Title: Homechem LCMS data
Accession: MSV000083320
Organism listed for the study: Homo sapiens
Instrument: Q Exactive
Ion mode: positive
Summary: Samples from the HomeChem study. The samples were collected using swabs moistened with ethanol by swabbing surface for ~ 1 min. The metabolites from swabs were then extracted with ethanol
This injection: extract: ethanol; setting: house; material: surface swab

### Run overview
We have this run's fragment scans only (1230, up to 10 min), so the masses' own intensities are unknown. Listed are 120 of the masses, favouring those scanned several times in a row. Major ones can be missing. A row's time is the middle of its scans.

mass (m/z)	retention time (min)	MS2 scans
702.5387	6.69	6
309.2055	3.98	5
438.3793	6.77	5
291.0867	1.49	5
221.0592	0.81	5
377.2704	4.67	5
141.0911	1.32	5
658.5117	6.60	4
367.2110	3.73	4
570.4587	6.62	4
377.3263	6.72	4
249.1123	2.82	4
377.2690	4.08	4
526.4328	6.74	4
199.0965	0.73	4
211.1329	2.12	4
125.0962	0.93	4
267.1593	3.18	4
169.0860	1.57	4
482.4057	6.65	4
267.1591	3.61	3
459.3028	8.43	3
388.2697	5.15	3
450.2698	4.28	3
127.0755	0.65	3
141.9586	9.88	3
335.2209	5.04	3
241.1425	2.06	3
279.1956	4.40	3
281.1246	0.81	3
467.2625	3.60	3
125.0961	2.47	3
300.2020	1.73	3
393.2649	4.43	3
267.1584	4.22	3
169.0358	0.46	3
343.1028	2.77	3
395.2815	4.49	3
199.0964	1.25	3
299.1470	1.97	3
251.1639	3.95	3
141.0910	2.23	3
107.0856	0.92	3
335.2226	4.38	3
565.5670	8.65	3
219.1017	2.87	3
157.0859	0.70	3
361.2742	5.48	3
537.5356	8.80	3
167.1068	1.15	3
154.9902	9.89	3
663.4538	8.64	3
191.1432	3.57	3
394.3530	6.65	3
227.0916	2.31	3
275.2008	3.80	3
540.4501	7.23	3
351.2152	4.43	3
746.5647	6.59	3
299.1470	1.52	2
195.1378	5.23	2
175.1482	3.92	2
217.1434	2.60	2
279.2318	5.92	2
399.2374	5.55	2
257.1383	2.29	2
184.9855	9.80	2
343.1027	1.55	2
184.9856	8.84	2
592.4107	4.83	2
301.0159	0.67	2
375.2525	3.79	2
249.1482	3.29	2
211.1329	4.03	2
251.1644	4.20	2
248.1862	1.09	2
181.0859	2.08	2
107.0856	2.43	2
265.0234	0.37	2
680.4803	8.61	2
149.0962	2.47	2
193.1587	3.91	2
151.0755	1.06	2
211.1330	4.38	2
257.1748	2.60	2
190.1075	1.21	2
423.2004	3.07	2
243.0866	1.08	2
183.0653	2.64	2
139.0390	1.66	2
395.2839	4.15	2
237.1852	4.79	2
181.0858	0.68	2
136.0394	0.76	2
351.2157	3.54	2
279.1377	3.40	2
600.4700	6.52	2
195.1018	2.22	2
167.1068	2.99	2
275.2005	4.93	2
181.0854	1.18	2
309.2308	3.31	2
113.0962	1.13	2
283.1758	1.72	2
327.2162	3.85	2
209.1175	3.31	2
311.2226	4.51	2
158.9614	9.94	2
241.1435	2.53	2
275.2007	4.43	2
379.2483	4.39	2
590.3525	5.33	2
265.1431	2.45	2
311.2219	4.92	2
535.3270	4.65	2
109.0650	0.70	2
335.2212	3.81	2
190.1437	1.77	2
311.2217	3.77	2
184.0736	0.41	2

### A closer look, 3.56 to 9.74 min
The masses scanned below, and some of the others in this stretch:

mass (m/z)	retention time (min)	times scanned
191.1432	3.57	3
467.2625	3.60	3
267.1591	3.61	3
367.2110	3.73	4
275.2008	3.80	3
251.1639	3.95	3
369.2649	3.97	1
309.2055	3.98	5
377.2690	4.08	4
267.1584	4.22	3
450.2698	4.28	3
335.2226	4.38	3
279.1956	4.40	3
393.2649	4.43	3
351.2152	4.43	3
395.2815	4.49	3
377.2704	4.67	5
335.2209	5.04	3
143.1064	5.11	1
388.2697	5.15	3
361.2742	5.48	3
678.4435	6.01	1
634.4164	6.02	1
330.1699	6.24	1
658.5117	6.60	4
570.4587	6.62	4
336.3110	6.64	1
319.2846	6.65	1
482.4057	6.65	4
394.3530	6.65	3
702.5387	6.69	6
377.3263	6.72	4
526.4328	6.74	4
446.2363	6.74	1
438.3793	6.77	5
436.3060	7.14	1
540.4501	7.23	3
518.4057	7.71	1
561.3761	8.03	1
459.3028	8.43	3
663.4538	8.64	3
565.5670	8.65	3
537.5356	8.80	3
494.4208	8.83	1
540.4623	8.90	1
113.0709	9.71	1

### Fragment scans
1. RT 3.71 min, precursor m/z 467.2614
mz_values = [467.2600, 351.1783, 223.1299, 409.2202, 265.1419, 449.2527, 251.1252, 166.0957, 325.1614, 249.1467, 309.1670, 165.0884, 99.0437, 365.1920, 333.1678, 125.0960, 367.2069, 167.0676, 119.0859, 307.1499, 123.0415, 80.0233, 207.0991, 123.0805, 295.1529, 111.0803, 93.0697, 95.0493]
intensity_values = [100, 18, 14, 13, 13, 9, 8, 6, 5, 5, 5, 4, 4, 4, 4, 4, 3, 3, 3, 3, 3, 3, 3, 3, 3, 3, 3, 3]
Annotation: Ion C23H40NaO8+, likely [M+Na]+ of C23H40O8; structure open. (p = 0.96).
Annotated peaks:
- 93.0697 C7H9+
- 95.0493 C6H7O+
- 99.0437 C5H7O2+
- 111.0803 C7H11O+
- 119.0859 C9H11+
- 123.0415 C5H8NaO2+
- 123.0805 C8H11O+
- 125.0960 C8H13O+
- 165.0884 C8H14NaO2+
- 167.0676 C7H12NaO3+
- 207.0991 C10H16NaO3+
- 223.1299 C11H20NaO3+
- 249.1467 C13H22NaO3+
- 251.1252 C12H20NaO4+
- 265.1419 C13H22NaO4+
- 309.1670 C15H26NaO5+ (C8H14O3 lost)
- 325.1614 C15H26NaO6+ (C8H14O2 lost)
- 333.1678 C17H26NaO5+ (C6H14O3 lost)
- 351.1783 C17H28NaO6+ (C6H12O2 lost)
- 409.2202 C20H34NaO7+ (C3H6O lost)
- 467.2600 precursor

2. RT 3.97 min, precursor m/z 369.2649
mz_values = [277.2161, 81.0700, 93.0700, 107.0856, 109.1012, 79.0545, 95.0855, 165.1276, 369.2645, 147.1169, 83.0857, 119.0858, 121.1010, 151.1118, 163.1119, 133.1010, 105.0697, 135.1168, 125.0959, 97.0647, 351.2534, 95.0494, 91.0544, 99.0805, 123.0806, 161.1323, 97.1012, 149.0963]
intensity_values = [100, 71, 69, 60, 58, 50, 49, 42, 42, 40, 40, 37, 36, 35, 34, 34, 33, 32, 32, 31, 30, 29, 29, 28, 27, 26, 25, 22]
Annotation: Tentative composition C21H37O5+. (p = 0.80).
Annotated peaks:
- 79.0545 C6H7+
- 81.0700 C6H9+
- 83.0857 C6H11+
- 91.0544 C7H7+
- 93.0700 C7H9+
- 95.0494 C6H7O+
- 95.0855 C7H11+
- 97.0647 C6H9O+
- 97.1012 C7H13+
- 99.0805 C6H11O+
- 105.0697 C8H9+
- 107.0856 C8H11+
- 109.1012 C8H13+
- 119.0858 C9H11+
- 121.1010 C9H13+
- 123.0806 C8H11O+
- 125.0959 C8H13O+
- 133.1010 C10H13+
- 135.1168 C10H15+
- 147.1169 C11H15+
- 149.0963 C10H13O+
- 151.1118 C10H15O+
- 161.1323 C12H17+
- 163.1119 C11H15O+
- 165.1276 C11H17O+
- 277.2161 C18H29O2+ (C3H8O3 lost)
- 351.2534 C21H35O4+ (H2O lost)
- 369.2645 precursor

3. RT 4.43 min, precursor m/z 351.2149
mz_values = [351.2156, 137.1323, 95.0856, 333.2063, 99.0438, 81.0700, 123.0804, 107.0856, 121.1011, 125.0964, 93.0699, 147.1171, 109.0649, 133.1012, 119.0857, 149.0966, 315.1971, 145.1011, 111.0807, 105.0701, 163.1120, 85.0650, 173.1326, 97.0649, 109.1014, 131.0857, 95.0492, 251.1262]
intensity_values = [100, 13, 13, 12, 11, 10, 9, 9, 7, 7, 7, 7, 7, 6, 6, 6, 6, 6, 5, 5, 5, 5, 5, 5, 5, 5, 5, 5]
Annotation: Composition C18H32NaO5+; not identified further. Another ion of the same compound would help confirm this. (p = 0.91).
Annotated peaks:
- 81.0700 C6H9+
- 85.0650 C5H9O+
- 93.0699 C7H9+
- 95.0492 C6H7O+
- 95.0856 C7H11+
- 97.0649 C6H9O+
- 99.0438 C5H7O2+
- 105.0701 C8H9+
- 107.0856 C8H11+
- 109.0649 C7H9O+
- 109.1014 C8H13+
- 111.0807 C7H11O+
- 119.0857 C9H11+
- 121.1011 C9H13+
- 123.0804 C8H11O+
- 125.0964 C8H13O+
- 131.0857 C10H11+
- 133.1012 C10H13+
- 137.1323 C10H17+
- 145.1011 C11H13+
- 147.1171 C11H15+
- 149.0966 C10H13O+
- 163.1120 C11H15O+
- 173.1326 C13H17+
- 251.1262 C12H20NaO4+ (C6H12O lost)
- 351.2156 precursor

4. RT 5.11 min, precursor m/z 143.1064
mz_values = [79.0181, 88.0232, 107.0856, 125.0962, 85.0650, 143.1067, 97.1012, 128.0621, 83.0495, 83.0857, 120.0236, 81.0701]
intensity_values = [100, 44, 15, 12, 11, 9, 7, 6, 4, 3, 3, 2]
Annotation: Ion C8H15O2+, likely [M+H]+ of C8H14O2; structure open. Much of the strong signal is not assigned to this ion.

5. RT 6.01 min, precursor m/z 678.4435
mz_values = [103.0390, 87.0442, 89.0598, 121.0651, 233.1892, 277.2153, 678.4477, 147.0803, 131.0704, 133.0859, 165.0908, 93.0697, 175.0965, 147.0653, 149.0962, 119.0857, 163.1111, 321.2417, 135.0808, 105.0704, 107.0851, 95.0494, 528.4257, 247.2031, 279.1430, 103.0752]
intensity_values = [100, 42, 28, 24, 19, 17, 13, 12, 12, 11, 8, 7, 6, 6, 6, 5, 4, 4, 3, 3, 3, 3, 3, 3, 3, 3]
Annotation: Ion C34H64NO12+, likely [M+NH4]+ of C34H60O12; structure open. (p = 0.99).
Annotated peaks:
- 87.0442 C4H7O2+
- 89.0598 C4H9O2+
- 93.0697 C7H9+
- 103.0390 C4H7O3+
- 119.0857 C9H11+
- 121.0651 C8H9O+
- 131.0704 C6H11O3+
- 133.0859 C6H13O3+
- 147.0653 C6H11O4+
- 147.0803 C10H11O+
- 149.0962 C10H13O+
- 165.0908 C10H13O2+
- 175.0965 C8H15O4+
- 233.1892 C16H25O+
- 678.4477 precursor
Ranked candidates for C34H60O12 [M+NH4]+:
- CC(C)(C)CC(C)(C)c1ccc(OCCOCCOCCOCCOCCOCCOCCOCCOCCOCC(=O)O)cc1 (in silico), p=0.13
- CCCCCCCCc1ccc(OCCOCCOCCOCCOCCOCCOCCOCCOCCOCC(=O)O)cc1, p=0.09
- none of these, p=0.78

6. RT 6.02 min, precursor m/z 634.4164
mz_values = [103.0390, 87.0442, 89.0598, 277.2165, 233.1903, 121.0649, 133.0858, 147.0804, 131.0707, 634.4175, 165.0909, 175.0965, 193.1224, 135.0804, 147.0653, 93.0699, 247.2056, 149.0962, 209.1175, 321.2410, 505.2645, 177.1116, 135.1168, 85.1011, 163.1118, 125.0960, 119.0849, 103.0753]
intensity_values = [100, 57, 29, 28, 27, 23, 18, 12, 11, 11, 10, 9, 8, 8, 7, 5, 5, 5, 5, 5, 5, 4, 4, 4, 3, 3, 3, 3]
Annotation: Ion C32H60NO11+, likely [M+NH4]+ of C32H56O11; structure open. (p = 0.98). Class: Benzene and substituted derivatives.
Annotated peaks:
- 87.0442 C4H7O2+
- 89.0598 C4H9O2+
- 93.0699 C7H9+
- 103.0390 C4H7O3+
- 121.0649 C8H9O+
- 131.0707 C6H11O3+
- 133.0858 C6H13O3+
- 135.0804 C9H11O+
- 147.0653 C6H11O4+
- 147.0804 C10H11O+
- 149.0962 C10H13O+
- 165.0909 C10H13O2+
- 175.0965 C8H15O4+
- 177.1116 C8H17O4+
- 193.1224 C12H17O2+
- 209.1175 C12H17O3+
- 233.1903 C16H25O+
- 247.2056 C17H27O+
- 277.2165 C18H29O2+
- 505.2645 C24H41O11+ (C8H19N lost)
- 634.4175 precursor
Ranked candidates for C32H56O11 [M+NH4]+:
- CC(C)(C)CC(C)(C)c1ccc(OCCOCCOCCOCCOCCOCCOCCOCCOCC(=O)O)cc1 (in silico), p=0.09
- CCCCCCCCc1ccccc1OCCOCCOCCOCCOCCOCCOCCOCCOCC(=O)O, p=0.06
- CCCCCCCCc1ccc(OCCOCCOCCOCCOCCOCCOCCOCCOCC(=O)O)cc1, p=0.03
- none of these, p=0.82

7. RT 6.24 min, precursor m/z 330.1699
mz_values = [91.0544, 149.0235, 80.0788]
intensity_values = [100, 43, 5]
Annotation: Composition C19H24NO4+; not identified further. (p = 1.00). Class: Benzene and substituted derivatives.
Annotated peaks:
- 91.0544 C7H7+
- 149.0235 C8H5O3+ (C11H19NO lost)

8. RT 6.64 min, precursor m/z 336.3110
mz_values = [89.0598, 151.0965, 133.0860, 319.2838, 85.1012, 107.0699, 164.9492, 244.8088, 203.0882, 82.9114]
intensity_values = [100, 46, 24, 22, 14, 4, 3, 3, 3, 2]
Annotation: Likely Triethylene Glycol Monododecyl Ether, CCCCCCCCCCCCOCCOCCOCCO or a close isomer (C18H38O4, [M+NH4]+). (p = 0.72). Class: Organooxygen compounds.
Annotated peaks:
- 85.1012 C6H13+
- 151.0965 C6H15O4+ (C12H27N lost)
- 319.2838 C18H39O4+ (NH3 lost)

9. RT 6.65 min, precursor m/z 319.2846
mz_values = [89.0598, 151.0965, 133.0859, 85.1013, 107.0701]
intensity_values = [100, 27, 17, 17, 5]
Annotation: Elutes with scan 8, and the two masses fit one molecule, C18H38O4, as [M+NH4]+ there and [M+H]+ here. That would make the ion C18H39O4+.
Annotated peaks:
- 85.1013 C6H13+
- 107.0701 C4H11O3+
- 151.0965 C6H15O4+ (C12H24 lost)

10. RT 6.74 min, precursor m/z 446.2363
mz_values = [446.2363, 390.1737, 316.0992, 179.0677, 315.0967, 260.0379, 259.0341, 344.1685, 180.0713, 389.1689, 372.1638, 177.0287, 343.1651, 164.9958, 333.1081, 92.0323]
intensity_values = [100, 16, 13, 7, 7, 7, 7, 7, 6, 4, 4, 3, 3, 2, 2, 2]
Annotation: Tentative composition C20H39NaO7P+. What was isolated is the M+1 isotope of that ion.

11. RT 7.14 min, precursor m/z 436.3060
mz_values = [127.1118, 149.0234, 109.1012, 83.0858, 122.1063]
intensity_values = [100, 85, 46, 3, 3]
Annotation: Composition C25H42NO5+; not identified further. (p = 0.99).
Annotated peaks:
- 109.1012 C8H13+
- 127.1118 C8H15O+
- 149.0234 C8H5O3+

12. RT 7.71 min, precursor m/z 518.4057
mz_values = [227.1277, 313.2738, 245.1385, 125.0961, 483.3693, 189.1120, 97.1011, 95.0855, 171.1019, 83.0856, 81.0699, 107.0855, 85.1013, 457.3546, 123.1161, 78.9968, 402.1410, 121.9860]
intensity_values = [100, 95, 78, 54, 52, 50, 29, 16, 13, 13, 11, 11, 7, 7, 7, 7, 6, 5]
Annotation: Composition C28H56NO7+; not identified further. (p = 1.00). Class: Glycerolipids.
Annotated peaks:
- 81.0699 C6H9+
- 83.0856 C6H11+
- 85.1013 C6H13+
- 95.0855 C7H11+
- 97.1011 C7H13+
- 107.0855 C8H11+
- 123.1161 C9H15+
- 125.0961 C8H13O+
- 171.1019 C9H15O3+
- 189.1120 C9H17O4+
- 227.1277 C12H19O4+
- 245.1385 C12H21O5+
- 313.2738 C19H37O3+
- 483.3693 C28H51O6+ (H2O + NH3 lost)

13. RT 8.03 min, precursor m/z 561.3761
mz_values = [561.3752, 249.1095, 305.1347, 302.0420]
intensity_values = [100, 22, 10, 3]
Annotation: Ion C31H54NaO7+, likely [M+Na]+ of C31H54O7; structure open. (p = 0.91). Class: Glycerolipids. Another ion of the same compound would help confirm this.
Annotated peaks:
- 249.1095 C12H18NaO4+
- 561.3752 precursor

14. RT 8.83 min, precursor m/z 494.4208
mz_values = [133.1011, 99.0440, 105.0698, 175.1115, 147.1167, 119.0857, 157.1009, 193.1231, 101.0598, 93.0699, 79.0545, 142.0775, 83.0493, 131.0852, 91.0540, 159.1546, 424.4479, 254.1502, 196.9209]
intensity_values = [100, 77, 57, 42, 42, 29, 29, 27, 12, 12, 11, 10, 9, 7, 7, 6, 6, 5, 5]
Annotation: Ion C30H56NO4+, likely [M+NH4]+ of C30H52O4; structure open. (p = 0.80).
Annotated peaks:
- 79.0545 C6H7+
- 83.0493 C5H7O+
- 91.0540 C7H7+
- 93.0699 C7H9+
- 99.0440 C5H7O2+
- 101.0598 C5H9O2+
- 105.0698 C8H9+
- 119.0857 C9H11+
- 131.0852 C10H11+
- 133.1011 C10H13+
- 147.1167 C11H15+
- 157.1009 C12H13+
- 175.1115 C12H15O+
- 193.1231 C12H17O2+

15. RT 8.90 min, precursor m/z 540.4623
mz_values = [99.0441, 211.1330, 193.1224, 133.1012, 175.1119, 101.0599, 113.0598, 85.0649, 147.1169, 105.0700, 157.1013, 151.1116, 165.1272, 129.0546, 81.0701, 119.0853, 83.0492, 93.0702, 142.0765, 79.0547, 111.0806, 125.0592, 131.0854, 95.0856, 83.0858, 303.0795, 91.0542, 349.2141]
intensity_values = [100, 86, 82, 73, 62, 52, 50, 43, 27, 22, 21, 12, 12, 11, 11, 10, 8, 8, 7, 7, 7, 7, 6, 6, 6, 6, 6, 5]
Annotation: Tentative composition C32H62NO5+. (p = 0.58).
Annotated peaks:
- 79.0547 C6H7+
- 81.0701 C6H9+
- 83.0492 C5H7O+
- 83.0858 C6H11+
- 85.0649 C5H9O+
- 91.0542 C7H7+
- 93.0702 C7H9+
- 95.0856 C7H11+
- 99.0441 C5H7O2+
- 101.0599 C5H9O2+
- 105.0700 C8H9+
- 111.0806 C7H11O+
- 113.0598 C6H9O2+
- 119.0853 C9H11+
- 125.0592 C7H9O2+
- 129.0546 C6H9O3+
- 131.0854 C10H11+
- 133.1012 C10H13+
- 147.1169 C11H15+
- 151.1116 C10H15O+
- 157.1013 C12H13+
- 165.1272 C11H17O+
- 175.1119 C12H15O+
- 193.1224 C12H17O2+
- 211.1330 C12H19O3+

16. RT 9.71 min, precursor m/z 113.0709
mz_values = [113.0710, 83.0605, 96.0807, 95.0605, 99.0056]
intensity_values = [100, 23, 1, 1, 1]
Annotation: Composition C5H9N2O+; not identified further. (p = 1.00).
Annotated peaks:
- 83.0605 C4H7N2+ (CH2O lost)
- 95.0605 C5H7N2+ (H2O lost)
- 113.0710 precursor
Ranked candidates for C5H8N2O [M+H]+:
- 2H-pyrimidin-1-ylmethanol, OCN1C=CC=NC1, p=0.24
- N#CCCN1COC1 (in silico), p=0.03
- none of these, p=0.73

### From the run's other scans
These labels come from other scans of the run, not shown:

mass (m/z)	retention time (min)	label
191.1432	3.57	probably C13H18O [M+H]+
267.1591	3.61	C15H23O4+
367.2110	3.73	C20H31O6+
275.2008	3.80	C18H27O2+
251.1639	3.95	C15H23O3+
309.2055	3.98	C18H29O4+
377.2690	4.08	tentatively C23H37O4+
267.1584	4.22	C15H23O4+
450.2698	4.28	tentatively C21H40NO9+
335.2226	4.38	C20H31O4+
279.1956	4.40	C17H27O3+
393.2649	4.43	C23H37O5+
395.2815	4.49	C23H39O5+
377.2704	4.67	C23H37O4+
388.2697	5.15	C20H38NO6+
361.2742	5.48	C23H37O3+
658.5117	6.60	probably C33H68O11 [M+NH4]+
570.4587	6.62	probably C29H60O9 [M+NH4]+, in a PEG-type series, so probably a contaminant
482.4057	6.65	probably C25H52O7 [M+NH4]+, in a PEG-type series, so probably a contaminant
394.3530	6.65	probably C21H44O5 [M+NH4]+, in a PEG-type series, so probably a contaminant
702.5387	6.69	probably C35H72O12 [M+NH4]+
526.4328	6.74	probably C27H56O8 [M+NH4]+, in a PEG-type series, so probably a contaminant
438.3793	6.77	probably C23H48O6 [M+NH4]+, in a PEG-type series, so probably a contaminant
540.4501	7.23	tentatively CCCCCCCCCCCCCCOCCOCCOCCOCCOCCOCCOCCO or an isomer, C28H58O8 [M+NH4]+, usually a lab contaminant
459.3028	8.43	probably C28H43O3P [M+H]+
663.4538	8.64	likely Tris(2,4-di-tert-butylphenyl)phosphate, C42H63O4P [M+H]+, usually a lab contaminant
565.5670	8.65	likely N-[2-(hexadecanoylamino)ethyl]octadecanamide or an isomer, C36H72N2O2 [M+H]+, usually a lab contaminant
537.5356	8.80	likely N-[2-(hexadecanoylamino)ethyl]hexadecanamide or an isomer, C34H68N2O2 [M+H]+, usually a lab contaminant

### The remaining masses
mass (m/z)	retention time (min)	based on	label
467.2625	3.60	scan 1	probably C23H40O8 [M+Na]+
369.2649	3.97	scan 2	tentatively C21H37O5+
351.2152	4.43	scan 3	probably C18H32NaO5+
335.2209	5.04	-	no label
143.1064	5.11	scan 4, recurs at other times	probably C8H14O2 [M+H]+ (the spectrum may be mixed) (perhaps background, or a peak's tail)
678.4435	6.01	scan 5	probably C34H60O12 [M+NH4]+
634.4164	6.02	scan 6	probably C32H56O11 [M+NH4]+
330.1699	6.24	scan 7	C19H24NO4+
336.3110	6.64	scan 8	likely Triethylene Glycol Monododecyl Ether or an isomer, C18H38O4 [M+NH4]+, usually a lab contaminant
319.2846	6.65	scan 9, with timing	probably [M+H]+ of the molecule that gives 336.3110 (likely Triethylene Glycol Monododecyl Ether or an isomer), usually a lab contaminant
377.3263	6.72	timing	probably [M+H]+ of the molecule that gives 394.3530 (C21H44O5), in a PEG-type series, so probably a contaminant
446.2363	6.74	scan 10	perhaps an isotope peak of C20H39NaO7P+
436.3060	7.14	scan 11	C25H42NO5+
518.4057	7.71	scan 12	C28H56NO7+
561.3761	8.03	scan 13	probably C31H54O7 [M+Na]+
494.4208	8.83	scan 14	probably C30H52O4 [M+NH4]+
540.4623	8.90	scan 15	tentatively C32H62NO5+
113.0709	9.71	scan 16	C5H9N2O+

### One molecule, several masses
- At 6.64 min, 2 masses probably come from one molecule, likely Triethylene Glycol Monododecyl Ether or an isomer (C18H38O4), usually a lab contaminant: 336.3110 [M+NH4]+ and 319.2846 [M+H]+.
- At 6.65 min, 2 masses probably come from one molecule, C21H44O5, in a PEG-type series, so probably a contaminant: 394.3530 [M+NH4]+ and 377.3263 [M+H]+.